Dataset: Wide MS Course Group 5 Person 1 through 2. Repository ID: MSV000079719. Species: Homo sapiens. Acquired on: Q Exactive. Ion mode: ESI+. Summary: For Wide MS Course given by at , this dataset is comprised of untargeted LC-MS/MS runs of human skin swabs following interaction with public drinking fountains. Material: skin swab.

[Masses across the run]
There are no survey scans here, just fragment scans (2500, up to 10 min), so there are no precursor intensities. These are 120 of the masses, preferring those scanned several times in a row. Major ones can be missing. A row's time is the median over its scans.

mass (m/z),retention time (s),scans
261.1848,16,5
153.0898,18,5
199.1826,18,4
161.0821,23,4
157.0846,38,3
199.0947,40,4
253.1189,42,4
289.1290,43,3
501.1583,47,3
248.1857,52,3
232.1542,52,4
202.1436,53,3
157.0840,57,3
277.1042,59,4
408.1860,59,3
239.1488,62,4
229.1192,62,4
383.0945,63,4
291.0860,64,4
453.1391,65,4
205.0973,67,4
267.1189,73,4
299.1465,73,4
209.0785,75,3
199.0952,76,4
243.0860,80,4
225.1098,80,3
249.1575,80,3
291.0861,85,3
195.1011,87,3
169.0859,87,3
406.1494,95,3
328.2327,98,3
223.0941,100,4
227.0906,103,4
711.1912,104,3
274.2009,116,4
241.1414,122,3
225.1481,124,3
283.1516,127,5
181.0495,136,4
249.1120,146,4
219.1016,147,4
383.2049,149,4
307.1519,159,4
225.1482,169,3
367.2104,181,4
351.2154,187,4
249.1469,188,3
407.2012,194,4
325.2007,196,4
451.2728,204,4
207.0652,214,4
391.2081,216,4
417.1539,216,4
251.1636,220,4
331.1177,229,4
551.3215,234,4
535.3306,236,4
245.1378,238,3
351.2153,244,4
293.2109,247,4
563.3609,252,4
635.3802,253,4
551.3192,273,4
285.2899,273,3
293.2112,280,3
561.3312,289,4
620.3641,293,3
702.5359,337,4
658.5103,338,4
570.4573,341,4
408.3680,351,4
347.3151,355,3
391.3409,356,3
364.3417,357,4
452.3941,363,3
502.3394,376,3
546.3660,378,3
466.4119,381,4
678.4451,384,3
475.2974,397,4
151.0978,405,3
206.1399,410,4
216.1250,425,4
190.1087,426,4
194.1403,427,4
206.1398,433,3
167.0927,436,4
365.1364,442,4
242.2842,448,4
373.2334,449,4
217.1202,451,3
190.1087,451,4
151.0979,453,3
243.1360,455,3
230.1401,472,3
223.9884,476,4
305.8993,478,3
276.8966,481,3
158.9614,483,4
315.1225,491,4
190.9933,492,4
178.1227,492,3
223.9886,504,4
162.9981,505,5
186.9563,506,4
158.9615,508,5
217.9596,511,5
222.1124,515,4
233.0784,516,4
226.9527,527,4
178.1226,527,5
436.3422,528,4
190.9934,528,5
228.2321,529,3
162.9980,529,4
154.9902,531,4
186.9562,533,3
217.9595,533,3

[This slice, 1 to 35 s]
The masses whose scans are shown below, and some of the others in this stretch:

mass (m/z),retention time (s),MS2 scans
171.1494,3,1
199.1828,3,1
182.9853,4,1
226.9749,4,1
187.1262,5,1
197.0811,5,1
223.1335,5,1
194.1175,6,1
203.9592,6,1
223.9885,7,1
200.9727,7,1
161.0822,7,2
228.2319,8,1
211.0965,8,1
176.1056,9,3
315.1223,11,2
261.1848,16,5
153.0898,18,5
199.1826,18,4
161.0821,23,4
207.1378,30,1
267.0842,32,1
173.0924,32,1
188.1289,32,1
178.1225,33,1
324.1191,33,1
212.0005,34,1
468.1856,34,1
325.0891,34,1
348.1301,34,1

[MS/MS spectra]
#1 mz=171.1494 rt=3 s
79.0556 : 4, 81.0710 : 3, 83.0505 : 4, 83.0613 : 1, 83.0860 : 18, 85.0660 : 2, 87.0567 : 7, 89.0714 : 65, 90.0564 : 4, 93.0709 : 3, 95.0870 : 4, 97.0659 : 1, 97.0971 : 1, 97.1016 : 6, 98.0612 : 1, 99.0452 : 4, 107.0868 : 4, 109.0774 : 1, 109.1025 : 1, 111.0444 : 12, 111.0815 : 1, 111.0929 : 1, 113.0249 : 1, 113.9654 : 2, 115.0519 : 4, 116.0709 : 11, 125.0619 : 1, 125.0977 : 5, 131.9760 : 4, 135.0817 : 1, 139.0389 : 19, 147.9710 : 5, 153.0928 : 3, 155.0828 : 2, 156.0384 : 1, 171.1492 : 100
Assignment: Assigned ions: 97.1016 C7H13+, 89.0714 C3H9N2O+, 83.0860 C6H11+. Likely formula C9H18N2O ([M+H]+, ion C9H19N2O+). Estimated probability 0.88.
Candidates for C9H18N2O [M+H]+, with the chance of each: 3-Cyclohexyl-1,1-dimethylurea, CN(C)C(=O)NC1CCCCC1, p=24%; 1-Cyclohexyl-3-ethylurea, CCNC(=O)NC1CCCCC1, p=5%; not listed, p=71%

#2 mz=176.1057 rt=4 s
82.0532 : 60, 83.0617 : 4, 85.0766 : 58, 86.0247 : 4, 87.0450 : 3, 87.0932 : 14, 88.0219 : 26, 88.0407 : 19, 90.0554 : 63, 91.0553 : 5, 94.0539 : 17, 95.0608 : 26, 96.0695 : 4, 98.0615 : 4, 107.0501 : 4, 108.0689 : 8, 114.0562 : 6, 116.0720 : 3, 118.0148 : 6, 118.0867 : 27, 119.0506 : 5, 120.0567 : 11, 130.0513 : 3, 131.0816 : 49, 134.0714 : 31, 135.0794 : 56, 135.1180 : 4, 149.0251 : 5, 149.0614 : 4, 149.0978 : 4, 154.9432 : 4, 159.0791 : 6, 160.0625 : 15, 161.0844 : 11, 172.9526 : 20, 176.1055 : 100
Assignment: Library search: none. Formula: undetermined. Small ions: 134.0714 C7H8N3+.

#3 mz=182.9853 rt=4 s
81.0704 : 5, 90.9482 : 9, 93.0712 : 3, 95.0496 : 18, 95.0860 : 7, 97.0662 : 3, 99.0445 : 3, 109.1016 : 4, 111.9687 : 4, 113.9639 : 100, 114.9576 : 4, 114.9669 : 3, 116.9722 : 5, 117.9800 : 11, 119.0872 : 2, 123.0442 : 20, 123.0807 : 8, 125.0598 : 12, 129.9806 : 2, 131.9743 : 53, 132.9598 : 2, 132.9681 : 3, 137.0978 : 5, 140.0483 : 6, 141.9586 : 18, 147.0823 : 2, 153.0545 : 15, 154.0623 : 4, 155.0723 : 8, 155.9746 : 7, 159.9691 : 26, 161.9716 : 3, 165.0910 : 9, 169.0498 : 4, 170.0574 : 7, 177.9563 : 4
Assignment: Reads as iron adduct ion (FeC5H7N2O2+). Estimated probability 0.78.

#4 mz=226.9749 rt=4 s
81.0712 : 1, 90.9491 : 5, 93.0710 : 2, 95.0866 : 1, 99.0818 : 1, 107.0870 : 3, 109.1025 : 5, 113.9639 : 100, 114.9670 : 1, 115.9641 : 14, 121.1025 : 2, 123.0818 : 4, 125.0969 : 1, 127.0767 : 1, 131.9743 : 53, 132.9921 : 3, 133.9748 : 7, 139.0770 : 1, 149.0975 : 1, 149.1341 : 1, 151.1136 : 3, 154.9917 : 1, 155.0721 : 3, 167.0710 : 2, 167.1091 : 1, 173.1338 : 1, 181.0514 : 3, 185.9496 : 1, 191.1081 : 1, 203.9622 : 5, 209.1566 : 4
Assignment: Likely inorganic or metal-containing ion. Estimated probability 0.80.

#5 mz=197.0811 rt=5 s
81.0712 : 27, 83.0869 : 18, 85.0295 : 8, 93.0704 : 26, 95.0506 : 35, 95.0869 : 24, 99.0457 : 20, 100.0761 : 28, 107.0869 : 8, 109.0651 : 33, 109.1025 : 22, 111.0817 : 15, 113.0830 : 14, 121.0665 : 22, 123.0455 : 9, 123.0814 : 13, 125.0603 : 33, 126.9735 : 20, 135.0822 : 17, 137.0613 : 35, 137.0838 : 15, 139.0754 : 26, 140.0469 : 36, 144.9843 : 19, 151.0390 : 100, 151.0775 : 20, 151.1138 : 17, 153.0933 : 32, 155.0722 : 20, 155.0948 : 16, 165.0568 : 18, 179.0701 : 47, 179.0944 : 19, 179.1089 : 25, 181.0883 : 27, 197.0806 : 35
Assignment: Fragments: 179.0701 C10H11O3+, 151.0390 C8H7O3+. Tentatively Cantharidin, CC12C(=O)OC(=O)C1(C)C1CCC2O1 (C10H12O4, [M+H]+).

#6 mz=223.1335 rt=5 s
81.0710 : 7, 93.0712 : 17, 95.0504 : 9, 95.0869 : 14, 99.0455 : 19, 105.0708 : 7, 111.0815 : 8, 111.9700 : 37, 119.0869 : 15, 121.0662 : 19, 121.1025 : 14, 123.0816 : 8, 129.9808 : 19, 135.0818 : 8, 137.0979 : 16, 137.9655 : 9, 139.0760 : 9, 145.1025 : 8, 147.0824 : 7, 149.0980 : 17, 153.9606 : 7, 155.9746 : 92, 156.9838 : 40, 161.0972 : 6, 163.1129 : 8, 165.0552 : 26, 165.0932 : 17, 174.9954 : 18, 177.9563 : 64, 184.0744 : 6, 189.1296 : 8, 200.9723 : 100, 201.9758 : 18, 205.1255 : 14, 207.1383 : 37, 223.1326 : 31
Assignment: Tentative composition C13H19O3+. This spectrum alone may not be enough to confirm it. Much of the strong signal is not assigned to this ion.

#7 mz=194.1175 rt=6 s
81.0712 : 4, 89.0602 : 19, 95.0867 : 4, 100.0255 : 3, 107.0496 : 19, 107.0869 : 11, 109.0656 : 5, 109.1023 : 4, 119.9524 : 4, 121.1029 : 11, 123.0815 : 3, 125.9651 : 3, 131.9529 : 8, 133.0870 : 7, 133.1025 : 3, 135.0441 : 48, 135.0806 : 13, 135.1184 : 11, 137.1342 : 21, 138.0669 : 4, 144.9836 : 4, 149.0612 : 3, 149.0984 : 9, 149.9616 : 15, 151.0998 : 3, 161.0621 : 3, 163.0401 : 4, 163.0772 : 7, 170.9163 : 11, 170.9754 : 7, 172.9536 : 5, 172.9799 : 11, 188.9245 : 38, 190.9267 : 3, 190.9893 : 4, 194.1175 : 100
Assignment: Assigned product ions: 135.0806 C9H11O+, 135.0441 C8H7O2+, 107.0496 C7H7O+. The ion is C11H16NO2+.

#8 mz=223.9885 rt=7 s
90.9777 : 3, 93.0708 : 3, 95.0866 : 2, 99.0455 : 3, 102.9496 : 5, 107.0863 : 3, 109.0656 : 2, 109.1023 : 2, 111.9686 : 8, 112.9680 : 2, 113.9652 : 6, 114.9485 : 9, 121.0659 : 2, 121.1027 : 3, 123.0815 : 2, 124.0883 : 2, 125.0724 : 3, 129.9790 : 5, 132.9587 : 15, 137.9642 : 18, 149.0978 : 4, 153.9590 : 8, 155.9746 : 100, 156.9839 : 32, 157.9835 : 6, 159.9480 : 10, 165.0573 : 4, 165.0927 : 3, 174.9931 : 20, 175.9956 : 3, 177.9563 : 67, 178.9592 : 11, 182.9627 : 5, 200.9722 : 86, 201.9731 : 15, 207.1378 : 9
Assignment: Likely inorganic or metal-containing ion. Estimated probability 0.80.

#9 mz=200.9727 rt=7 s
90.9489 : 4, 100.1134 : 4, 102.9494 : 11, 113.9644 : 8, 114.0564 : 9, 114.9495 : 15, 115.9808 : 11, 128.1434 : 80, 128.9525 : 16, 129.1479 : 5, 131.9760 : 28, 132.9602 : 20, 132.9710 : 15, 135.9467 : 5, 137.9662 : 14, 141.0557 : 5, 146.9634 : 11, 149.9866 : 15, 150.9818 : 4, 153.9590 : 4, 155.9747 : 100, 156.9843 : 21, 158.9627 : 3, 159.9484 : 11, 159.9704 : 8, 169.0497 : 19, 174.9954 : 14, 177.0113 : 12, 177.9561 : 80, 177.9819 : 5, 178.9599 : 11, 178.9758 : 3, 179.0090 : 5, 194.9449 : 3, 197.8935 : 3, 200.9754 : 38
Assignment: Likely inorganic or metal-containing ion. Estimated probability 0.80.

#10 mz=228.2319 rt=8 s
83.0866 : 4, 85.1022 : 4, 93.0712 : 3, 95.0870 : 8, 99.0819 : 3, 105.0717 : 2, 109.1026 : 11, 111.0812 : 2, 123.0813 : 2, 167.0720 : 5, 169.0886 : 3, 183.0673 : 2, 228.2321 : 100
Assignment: The ion is C14H30NO+.

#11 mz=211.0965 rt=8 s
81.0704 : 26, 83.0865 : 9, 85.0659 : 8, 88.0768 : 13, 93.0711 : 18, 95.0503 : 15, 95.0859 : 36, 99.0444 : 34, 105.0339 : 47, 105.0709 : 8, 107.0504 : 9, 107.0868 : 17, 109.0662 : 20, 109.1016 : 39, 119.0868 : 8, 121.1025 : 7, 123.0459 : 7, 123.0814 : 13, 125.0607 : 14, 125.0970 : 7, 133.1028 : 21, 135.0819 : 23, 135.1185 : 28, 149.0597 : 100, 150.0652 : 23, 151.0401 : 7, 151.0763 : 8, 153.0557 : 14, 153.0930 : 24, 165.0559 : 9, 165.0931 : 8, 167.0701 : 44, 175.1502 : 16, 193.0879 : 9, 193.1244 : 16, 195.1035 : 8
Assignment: Assigned ions: 167.0701 C9H11O3+, 149.0597 C9H9O2+, 105.0339 C7H5O+. The ion is C11H15O4+. Estimated probability 0.99.

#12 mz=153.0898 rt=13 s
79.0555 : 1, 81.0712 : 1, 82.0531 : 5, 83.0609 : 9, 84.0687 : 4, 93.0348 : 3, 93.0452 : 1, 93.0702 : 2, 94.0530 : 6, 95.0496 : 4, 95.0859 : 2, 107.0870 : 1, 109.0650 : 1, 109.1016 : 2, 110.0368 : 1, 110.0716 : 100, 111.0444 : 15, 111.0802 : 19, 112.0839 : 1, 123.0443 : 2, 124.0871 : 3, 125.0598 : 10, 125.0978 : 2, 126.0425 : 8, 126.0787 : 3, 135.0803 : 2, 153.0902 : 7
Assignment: Fragments: 111.0802 C7H11O+, 111.0444 C6H7O2+. Likely formula C9H12O2 ([M+H]+, ion C9H13O2+).

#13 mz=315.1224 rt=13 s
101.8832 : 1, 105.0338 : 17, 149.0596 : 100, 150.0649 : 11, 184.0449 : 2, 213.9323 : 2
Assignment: [M+H]+ of C18H18O5; probably Diethylene glycol dibenzoate, O=C(OCCOCCOC(=O)c1ccccc1)c1ccccc1 or a near isomer. Estimated probability 0.89.
Candidates for C18H18O5 [M+H]+, with the chance of each: Diethylene glycol dibenzoate, O=C(OCCOCCOC(=O)c1ccccc1)c1ccccc1, p=42%; not listed, p=58%

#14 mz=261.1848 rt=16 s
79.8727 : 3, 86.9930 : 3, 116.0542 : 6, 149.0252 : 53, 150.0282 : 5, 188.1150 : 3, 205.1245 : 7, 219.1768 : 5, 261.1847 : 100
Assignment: Tentative composition C17H25O2+. This spectrum alone may not be enough to confirm it.

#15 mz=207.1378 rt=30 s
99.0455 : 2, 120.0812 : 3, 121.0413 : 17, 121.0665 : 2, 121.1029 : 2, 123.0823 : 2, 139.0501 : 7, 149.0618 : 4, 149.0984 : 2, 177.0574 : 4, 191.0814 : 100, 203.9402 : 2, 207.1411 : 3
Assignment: Tentative composition C13H19O2+. A better scan would help confirm this. Much of the strong signal is not assigned to this ion.

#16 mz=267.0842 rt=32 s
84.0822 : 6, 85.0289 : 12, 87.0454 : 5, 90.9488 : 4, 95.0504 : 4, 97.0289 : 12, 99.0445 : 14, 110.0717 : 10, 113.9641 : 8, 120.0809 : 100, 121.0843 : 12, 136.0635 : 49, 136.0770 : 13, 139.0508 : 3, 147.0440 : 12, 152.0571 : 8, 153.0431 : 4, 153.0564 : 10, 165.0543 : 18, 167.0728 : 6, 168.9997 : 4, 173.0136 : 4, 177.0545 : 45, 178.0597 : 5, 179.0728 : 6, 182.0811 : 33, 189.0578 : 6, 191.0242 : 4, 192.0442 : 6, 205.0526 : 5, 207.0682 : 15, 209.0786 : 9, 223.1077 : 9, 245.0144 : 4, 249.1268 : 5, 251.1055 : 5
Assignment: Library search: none. Formula: undetermined. Small ions: 120.0809 C8H10N+, 99.0445 C5H7O2+, 97.0289 C5H5O2+, 85.0289 C4H5O2+.

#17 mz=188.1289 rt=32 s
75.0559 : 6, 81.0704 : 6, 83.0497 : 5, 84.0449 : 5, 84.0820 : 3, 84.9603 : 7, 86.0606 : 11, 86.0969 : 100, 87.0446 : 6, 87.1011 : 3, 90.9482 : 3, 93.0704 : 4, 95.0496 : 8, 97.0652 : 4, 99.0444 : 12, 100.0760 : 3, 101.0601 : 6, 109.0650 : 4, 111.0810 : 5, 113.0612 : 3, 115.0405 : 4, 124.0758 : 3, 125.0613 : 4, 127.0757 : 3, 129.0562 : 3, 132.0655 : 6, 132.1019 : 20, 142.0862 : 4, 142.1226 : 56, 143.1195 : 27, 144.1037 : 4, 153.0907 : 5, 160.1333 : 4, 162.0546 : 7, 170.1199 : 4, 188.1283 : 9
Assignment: Assigned ions: 142.1226 C8H16NO+, 86.0969 C5H12N+. The ion is C9H18NO3+. Estimated probability 1.00. Likely class: Carboxylic acids and derivatives.

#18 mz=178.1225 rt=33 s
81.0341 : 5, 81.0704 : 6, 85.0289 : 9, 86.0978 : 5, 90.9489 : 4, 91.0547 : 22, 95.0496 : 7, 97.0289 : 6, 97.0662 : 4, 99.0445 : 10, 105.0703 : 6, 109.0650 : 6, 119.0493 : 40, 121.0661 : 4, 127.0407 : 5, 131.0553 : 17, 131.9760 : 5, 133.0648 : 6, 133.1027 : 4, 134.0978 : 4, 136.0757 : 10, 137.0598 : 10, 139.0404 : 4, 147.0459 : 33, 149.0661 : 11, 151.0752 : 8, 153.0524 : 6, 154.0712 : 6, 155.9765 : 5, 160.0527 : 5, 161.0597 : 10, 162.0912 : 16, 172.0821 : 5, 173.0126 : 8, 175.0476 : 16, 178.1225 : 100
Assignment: Fragments: 119.0493 C8H7O+, 91.0547 C7H7+. Likely formula C11H15NO ([M+H]+, ion C11H16NO+).

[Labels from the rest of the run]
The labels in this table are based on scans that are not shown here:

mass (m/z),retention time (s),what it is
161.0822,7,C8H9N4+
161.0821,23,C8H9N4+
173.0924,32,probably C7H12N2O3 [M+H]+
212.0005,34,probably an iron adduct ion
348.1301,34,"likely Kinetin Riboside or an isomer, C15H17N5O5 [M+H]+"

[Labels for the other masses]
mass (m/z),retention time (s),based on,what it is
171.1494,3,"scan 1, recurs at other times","probably C9H18N2O [M+H]+ (perhaps background, or a peak's tail)"
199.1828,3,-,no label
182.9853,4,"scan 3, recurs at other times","probably an iron adduct ion (perhaps background, or a peak's tail)"
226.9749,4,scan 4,probably an inorganic or metal-containing ion
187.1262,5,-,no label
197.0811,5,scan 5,"tentatively Cantharidin, C10H12O4 [M+H]+"
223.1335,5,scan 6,tentatively C13H19O3+ (the spectrum may be mixed)
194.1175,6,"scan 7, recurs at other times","probably C11H16NO2+ (perhaps background, or a peak's tail)"
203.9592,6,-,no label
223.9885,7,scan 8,probably an inorganic or metal-containing ion
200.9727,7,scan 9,probably an inorganic or metal-containing ion
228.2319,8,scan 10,probably C14H30NO+
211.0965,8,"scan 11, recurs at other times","C11H15O4+ (perhaps background, or a peak's tail)"
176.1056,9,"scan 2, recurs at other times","no label (perhaps background, or a peak's tail)"
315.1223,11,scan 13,"likely Diethylene glycol dibenzoate or an isomer, C18H18O5 [M+H]+, usually a lab contaminant"
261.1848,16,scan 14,tentatively C17H25O2+
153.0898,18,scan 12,probably C9H12O2 [M+H]+
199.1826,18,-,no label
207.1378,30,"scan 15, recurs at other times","tentatively C13H19O2+ (the spectrum may be mixed) (perhaps background, or a peak's tail)"
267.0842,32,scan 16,no label
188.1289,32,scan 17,C9H18NO3+
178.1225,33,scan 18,probably C11H15NO [M+H]+
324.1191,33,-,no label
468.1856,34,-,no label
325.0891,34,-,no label